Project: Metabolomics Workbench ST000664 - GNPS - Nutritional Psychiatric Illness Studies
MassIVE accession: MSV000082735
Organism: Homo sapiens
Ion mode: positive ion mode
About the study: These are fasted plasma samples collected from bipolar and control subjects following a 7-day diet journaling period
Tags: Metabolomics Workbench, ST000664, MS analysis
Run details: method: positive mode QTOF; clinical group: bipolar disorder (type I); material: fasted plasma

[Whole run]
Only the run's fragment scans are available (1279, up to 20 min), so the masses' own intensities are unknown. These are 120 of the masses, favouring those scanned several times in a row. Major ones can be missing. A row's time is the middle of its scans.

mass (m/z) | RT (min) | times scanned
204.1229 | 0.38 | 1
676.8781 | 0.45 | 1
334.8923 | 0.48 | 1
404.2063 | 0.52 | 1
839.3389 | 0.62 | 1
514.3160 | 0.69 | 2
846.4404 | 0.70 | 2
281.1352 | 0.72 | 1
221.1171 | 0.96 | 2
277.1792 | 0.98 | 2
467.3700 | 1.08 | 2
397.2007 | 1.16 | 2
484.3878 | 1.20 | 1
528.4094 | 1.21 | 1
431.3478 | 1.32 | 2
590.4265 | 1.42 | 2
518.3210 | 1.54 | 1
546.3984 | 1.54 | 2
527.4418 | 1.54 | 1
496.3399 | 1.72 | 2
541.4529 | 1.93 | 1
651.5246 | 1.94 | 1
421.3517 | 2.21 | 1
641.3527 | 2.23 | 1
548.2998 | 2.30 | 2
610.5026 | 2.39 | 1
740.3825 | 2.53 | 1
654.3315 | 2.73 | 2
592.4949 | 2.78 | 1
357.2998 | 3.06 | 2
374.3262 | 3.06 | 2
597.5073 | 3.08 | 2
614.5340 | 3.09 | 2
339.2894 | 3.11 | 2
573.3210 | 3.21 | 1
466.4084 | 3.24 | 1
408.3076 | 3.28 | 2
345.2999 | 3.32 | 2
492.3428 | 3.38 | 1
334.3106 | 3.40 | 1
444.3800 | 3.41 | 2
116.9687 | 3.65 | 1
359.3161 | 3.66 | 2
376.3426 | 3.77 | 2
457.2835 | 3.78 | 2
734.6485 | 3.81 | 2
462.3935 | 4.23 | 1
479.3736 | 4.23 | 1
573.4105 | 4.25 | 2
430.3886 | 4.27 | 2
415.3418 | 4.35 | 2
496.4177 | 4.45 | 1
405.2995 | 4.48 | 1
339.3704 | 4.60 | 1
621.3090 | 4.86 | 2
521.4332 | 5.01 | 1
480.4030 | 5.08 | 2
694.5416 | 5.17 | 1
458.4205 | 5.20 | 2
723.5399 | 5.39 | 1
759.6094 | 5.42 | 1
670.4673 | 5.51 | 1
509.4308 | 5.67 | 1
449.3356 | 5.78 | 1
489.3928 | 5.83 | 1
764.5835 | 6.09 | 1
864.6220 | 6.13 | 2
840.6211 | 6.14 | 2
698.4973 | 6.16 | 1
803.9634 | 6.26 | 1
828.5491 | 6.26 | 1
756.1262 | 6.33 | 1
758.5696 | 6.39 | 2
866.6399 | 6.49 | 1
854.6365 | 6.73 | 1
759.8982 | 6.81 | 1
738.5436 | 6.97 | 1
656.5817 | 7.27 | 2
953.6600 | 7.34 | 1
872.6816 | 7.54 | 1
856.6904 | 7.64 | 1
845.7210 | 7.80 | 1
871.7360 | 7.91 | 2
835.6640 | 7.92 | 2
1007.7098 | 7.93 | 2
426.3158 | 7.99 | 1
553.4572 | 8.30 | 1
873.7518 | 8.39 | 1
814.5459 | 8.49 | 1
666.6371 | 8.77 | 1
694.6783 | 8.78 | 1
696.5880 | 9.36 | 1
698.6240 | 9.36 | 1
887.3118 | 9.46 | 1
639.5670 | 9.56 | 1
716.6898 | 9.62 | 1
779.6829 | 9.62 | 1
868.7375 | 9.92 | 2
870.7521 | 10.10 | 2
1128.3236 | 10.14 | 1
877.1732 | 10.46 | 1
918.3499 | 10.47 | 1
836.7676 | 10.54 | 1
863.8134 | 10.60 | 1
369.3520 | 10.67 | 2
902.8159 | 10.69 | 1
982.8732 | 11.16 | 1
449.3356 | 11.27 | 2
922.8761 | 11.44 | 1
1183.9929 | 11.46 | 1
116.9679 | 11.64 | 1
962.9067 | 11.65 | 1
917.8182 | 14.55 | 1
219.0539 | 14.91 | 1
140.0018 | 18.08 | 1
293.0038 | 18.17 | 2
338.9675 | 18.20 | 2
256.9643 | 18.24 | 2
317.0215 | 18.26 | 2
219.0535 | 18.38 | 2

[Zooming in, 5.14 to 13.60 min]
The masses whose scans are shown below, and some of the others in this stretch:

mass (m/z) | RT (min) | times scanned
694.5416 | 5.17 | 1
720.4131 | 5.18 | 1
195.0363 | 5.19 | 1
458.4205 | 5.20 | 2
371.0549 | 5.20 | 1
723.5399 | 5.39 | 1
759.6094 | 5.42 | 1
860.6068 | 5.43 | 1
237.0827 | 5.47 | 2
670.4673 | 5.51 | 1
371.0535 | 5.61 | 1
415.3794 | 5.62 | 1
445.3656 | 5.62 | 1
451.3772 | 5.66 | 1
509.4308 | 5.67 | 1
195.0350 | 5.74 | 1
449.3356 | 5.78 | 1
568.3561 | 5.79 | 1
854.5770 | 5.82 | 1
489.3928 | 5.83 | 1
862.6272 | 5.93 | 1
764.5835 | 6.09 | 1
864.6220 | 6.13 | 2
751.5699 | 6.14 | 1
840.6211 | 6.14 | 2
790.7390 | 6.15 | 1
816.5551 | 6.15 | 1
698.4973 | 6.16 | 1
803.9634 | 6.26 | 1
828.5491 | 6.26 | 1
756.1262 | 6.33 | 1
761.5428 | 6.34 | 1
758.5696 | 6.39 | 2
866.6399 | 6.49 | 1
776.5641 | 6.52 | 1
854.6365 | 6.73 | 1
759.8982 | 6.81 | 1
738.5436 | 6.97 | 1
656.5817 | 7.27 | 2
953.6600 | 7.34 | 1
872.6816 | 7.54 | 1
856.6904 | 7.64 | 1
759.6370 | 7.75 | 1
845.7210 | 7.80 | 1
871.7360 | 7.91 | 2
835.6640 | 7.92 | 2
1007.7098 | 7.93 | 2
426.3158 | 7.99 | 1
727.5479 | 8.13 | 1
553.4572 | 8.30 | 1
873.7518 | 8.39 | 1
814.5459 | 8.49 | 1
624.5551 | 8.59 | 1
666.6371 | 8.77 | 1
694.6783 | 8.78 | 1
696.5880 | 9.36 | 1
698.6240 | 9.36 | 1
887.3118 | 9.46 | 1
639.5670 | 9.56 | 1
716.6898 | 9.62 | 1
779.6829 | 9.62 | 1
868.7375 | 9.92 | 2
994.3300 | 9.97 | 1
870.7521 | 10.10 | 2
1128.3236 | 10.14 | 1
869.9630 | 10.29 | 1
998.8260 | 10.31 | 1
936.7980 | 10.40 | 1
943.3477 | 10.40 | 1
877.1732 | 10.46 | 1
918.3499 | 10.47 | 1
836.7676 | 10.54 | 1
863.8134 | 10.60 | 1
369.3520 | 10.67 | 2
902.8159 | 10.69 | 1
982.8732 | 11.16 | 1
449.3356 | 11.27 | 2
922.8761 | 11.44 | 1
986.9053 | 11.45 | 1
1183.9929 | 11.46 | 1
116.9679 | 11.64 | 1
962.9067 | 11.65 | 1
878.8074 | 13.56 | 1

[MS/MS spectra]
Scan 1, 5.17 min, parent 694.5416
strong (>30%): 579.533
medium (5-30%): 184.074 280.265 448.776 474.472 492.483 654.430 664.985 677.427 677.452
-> Tentative composition C37H77NO8P+. This scan alone may not settle the call.

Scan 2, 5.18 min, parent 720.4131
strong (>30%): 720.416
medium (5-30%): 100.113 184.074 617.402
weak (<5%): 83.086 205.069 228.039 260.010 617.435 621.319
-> Low-mass fragments fit 100.113 C6H14N+, 83.086 C6H11+.

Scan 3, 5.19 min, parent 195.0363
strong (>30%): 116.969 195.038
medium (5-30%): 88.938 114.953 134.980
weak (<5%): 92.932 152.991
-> Likely inorganic or metal-containing ion. Estimated probability 0.80.

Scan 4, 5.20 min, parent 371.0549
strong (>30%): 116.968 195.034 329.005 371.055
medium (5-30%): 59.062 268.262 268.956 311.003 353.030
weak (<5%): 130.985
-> Likely metal adduct ion. This scan alone may not settle the call. Estimated probability 0.74.

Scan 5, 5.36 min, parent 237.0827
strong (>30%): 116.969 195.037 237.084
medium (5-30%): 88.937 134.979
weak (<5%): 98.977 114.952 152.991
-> Likely inorganic or metal-containing ion. Estimated probability 0.93.

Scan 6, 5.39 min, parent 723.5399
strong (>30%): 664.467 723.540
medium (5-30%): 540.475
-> A weak lead: SM 34:2;O2, C39H77N2O6P, [M+Na]+. Estimated probability 0.55.
Annotated peaks:
- 540.475 C34H63NNaO2+
- 664.467 C36H68NNaO6P+ (loss of C3H9N)
- 723.540 precursor

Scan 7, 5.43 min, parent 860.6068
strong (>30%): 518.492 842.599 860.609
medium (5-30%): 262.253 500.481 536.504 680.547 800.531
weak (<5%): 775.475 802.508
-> A weak lead: Hex2Cer 34:2;O2, C46H85NO13, [M+H]+. Estimated probability 0.82.
Annotated peaks:
- 262.253 C18H32N+
- 518.492 C34H64NO2+
- 536.504 C34H66NO3+
- 680.547 C40H74NO7+
- 842.599 C46H84NO12+ (loss of H2O)
- 860.609 precursor

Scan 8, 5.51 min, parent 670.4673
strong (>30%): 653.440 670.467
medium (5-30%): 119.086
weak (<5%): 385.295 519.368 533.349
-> Ion C40H64NO7+, likely [M+NH4]+ of C40H60O7; structure open. Estimated probability 0.79.
Annotated peaks:
- 119.086 C9H11+
- 519.368 C31H51O6+
- 653.440 C40H61O7+ (loss of NH3)
- 670.467 precursor

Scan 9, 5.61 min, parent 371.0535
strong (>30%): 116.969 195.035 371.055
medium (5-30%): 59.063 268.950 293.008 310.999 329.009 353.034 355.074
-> Mass differences fit C3H6 to 329.009, C6H6 to 293.008.

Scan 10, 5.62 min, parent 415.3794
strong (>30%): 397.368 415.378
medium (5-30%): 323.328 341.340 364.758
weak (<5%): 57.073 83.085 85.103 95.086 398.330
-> A weak lead: MG 22:0, C25H50O4, [M+H]+. Estimated probability 0.63.
Annotated peaks:
- 95.086 C7H11+
- 341.340 C22H45O2+ (loss of C3H6O2)
- 397.368 C25H49O3+ (loss of H2O)
- 415.378 precursor

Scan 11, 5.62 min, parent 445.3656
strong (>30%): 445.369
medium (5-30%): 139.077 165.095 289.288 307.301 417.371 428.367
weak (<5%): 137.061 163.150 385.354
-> Tentative composition C29H49O3+. This scan alone may not settle the call. Estimated probability 0.74.
Annotated peaks:
- 137.061 C8H9O2+
- 163.150 C12H19+
- 289.288 C21H37+
- 307.301 C21H39O+
- 417.371 C28H49O2+ (loss of CO)
- 428.367 C29H48O2+•
- 445.369 precursor

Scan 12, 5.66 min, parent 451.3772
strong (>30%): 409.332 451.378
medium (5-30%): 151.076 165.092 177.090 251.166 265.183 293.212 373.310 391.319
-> Mass differences fit C3H6 to 409.332. Tentative formulas, best first: C28H51O4+ 0.70. If right, neutral C28H50O4, [M+H]+. If C28H51O4+: fragments: 409.332 C25H45O4+, 391.319 C25H43O3+, 373.310 C25H41O2+, 293.212 C18H29O3+, 251.166 C15H23O3+, 165.092 C10H13O2+, 151.076 C9H11O2+.

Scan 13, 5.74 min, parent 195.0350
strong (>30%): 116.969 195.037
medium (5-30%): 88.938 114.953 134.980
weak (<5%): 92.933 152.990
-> Likely inorganic or metal-containing ion. Estimated probability 0.80.

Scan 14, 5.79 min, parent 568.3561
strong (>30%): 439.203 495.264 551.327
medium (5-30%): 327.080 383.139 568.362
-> Ion C34H51NO4P+, likely [M+NH4]+ of C34H47O4P; structure open. Estimated probability 0.90.
Annotated peaks:
- 327.080 C18H16O4P+
- 439.203 C26H32O4P+
- 495.264 C30H40O4P+ (loss of C4H11N)
- 551.327 C34H48O4P+ (loss of NH3)
- 568.362 precursor
Structure candidates for C34H47O4P [M+NH4]+, most likely first:
- bis(2,4-ditert-butylphenyl) phenyl phosphate, CC(C)(C)c1ccc(OP(=O)(Oc2ccccc2)Oc2ccc(C(C)(C)C)cc2C(C)(C)C)c(C(C)(C)C)c1 0.22
- CC(C)(C)c1ccc(OP(=O)(Oc2ccc(C(C)(C)C)cc2)Oc2ccc(C(C)(C)C)cc2C(C)(C)C)cc1 (in silico) 0.12
- not listed 0.66

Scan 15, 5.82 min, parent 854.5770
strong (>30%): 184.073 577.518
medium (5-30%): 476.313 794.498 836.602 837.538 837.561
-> Tentative composition C43H85NO13P+. Estimated probability 0.59.
Annotated peaks:
- 184.073 C5H15NO4P+
- 476.313 C24H47NO6P+
- 577.518 C37H69O4+
- 794.498 C40H75O13P+•

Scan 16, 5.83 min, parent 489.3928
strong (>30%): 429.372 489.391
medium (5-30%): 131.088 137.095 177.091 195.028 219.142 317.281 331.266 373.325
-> Tentative composition C31H53O4+. This scan alone may not settle the call. Estimated probability 0.78.
Annotated peaks:
- 177.091 C11H13O2+
- 331.266 C22H35O2+
- 429.372 C29H49O2+ (loss of C2H4O2)
- 489.391 precursor

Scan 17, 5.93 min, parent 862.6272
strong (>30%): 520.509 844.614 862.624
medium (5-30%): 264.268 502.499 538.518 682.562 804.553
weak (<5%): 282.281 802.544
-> A weak lead: Hex2Cer 34:1;O2, C46H87NO13, [M+H]+. Estimated probability 0.67.
Annotated peaks:
- 264.268 C18H34N+
- 502.499 C34H64NO+
- 520.509 C34H66NO2+
- 538.518 C34H68NO3+
- 682.562 C40H76NO7+
- 804.553 C42H78NO13+ (loss of C4H10)
- 844.614 C46H86NO12+ (loss of H2O)
- 862.624 precursor

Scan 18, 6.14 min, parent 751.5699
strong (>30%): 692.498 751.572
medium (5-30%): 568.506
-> [M+Na]+ of SM 36:2;O2, C41H81N2O6P. Estimated probability 0.96.
Annotated peaks:
- 568.506 C36H67NNaO2+
- 692.498 C38H72NNaO6P+ (loss of C3H9N)
- 751.572 precursor

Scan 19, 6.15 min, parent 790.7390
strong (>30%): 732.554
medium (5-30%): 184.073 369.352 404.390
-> Tentative composition C54H96NO2+. Much of the strong signal is not assigned to this ion.

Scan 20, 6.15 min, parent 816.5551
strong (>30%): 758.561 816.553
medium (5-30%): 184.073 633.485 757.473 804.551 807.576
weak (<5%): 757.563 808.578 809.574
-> Tentative composition C45H80NNaO8P+.

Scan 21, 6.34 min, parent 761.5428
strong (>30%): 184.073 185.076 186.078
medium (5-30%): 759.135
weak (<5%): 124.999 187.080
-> Tentative composition C40H78N2O9P+. Estimated probability 0.79.
Annotated peaks:
- 184.073 C5H15NO4P+
- 186.078 C8H12NO4+

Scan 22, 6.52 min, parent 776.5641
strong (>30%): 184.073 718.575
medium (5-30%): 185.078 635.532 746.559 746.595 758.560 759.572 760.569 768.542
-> Mass differences fit H2O to 758.560, CH2O to 746.559.

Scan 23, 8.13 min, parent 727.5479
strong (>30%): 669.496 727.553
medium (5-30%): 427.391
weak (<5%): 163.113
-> Tentative formulas, best first: C40H75N2O9+ 0.08.

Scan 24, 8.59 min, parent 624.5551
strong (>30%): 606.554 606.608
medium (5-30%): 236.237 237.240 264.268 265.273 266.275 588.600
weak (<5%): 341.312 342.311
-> Tentative composition C38H74NO5+. Much of the strong signal is not assigned to this ion.

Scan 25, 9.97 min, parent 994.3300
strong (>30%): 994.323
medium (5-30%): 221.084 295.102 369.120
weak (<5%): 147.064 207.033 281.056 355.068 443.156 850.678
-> Likely siloxane background ion. Estimated probability 0.95.

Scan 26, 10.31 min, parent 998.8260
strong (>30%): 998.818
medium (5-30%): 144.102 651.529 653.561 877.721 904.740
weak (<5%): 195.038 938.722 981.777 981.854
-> Not annotated.

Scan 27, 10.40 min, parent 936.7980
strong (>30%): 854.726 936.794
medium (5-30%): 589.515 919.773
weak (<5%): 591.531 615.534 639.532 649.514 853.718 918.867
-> Mass differences fit NH3 to 919.773. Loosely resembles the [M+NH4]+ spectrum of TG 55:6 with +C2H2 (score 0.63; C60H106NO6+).

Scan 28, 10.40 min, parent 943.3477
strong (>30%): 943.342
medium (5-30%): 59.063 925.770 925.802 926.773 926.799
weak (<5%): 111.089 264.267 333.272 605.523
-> Unassigned.

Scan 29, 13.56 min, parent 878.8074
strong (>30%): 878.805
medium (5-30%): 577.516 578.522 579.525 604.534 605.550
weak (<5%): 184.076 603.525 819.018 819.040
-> Tentative composition C55H106NO6+. The selected precursor is its M+2 isotope peak. Estimated probability 0.63.

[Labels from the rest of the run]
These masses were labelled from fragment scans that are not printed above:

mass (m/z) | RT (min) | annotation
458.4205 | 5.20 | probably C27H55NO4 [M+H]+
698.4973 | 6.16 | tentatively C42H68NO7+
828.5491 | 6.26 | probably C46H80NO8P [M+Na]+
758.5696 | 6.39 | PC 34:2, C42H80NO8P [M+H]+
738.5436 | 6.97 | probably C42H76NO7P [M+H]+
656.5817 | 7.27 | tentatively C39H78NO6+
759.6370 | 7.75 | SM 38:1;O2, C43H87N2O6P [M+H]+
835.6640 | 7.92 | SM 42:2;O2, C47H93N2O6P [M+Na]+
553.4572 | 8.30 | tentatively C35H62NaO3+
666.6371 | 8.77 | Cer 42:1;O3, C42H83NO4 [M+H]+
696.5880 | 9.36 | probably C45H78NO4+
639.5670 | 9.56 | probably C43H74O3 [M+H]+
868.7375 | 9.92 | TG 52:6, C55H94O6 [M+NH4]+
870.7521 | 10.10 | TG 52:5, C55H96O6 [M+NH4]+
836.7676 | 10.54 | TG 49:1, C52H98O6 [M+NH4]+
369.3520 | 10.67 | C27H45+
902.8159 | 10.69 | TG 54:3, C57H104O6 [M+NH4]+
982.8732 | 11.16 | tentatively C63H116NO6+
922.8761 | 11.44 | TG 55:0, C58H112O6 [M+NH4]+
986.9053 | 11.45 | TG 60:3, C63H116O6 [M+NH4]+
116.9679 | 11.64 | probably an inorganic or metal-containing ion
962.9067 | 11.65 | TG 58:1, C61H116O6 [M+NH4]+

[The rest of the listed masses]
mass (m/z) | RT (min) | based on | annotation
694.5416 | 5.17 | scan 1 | tentatively C37H77NO8P+
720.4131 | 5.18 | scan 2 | unknown
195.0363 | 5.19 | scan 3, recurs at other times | probably an inorganic or metal-containing ion (perhaps background, or a peak's tail)
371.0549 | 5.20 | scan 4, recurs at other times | probably a metal adduct ion (perhaps background, or a peak's tail)
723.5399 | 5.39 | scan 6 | tentatively SM 34:2;O2, C39H77N2O6P [M+Na]+
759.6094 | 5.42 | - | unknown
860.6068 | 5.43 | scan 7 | tentatively Hex2Cer 34:2;O2, C46H85NO13 [M+H]+
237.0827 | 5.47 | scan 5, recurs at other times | probably an inorganic or metal-containing ion (perhaps background, or a peak's tail)
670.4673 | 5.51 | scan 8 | probably C40H60O7 [M+NH4]+
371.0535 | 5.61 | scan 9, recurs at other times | unknown (perhaps background, or a peak's tail)
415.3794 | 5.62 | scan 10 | tentatively MG 22:0, C25H50O4 [M+H]+
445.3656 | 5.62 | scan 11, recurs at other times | tentatively C29H49O3+ (perhaps background, or a peak's tail)
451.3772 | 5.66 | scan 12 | unknown
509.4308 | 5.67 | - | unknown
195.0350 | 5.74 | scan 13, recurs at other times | probably an inorganic or metal-containing ion (perhaps background, or a peak's tail)
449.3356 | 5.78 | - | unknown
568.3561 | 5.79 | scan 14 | probably C34H47O4P [M+NH4]+
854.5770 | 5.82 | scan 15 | tentatively C43H85NO13P+
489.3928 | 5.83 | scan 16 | tentatively C31H53O4+
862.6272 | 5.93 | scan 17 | tentatively Hex2Cer 34:1;O2, C46H87NO13 [M+H]+
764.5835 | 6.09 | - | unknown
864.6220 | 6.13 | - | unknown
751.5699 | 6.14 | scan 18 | SM 36:2;O2, C41H81N2O6P [M+Na]+
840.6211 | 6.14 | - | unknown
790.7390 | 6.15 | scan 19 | tentatively C54H96NO2+ (the spectrum may be mixed)
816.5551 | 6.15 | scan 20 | tentatively C45H80NNaO8P+
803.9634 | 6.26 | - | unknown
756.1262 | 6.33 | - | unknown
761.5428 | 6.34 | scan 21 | tentatively C40H78N2O9P+
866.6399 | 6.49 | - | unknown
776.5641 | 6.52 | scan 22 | unknown
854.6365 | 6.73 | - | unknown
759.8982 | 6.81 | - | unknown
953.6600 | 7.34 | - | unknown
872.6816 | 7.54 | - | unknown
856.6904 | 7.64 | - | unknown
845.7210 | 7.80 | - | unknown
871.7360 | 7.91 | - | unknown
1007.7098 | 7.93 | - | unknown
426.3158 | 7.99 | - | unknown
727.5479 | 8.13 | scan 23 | unknown
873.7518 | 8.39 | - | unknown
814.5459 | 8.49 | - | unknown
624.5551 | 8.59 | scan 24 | tentatively C38H74NO5+ (the spectrum may be mixed)
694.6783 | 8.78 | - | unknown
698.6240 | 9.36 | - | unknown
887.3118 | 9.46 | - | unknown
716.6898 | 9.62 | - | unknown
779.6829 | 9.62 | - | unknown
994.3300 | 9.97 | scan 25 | probably a siloxane background ion
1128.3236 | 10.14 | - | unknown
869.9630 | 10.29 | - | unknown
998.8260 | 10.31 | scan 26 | unknown
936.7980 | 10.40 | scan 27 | unknown
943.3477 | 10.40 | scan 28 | unknown
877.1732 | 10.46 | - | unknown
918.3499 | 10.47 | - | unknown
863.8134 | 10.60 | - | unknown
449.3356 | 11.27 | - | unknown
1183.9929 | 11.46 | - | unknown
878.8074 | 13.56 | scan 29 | perhaps an isotope peak of C55H106NO6+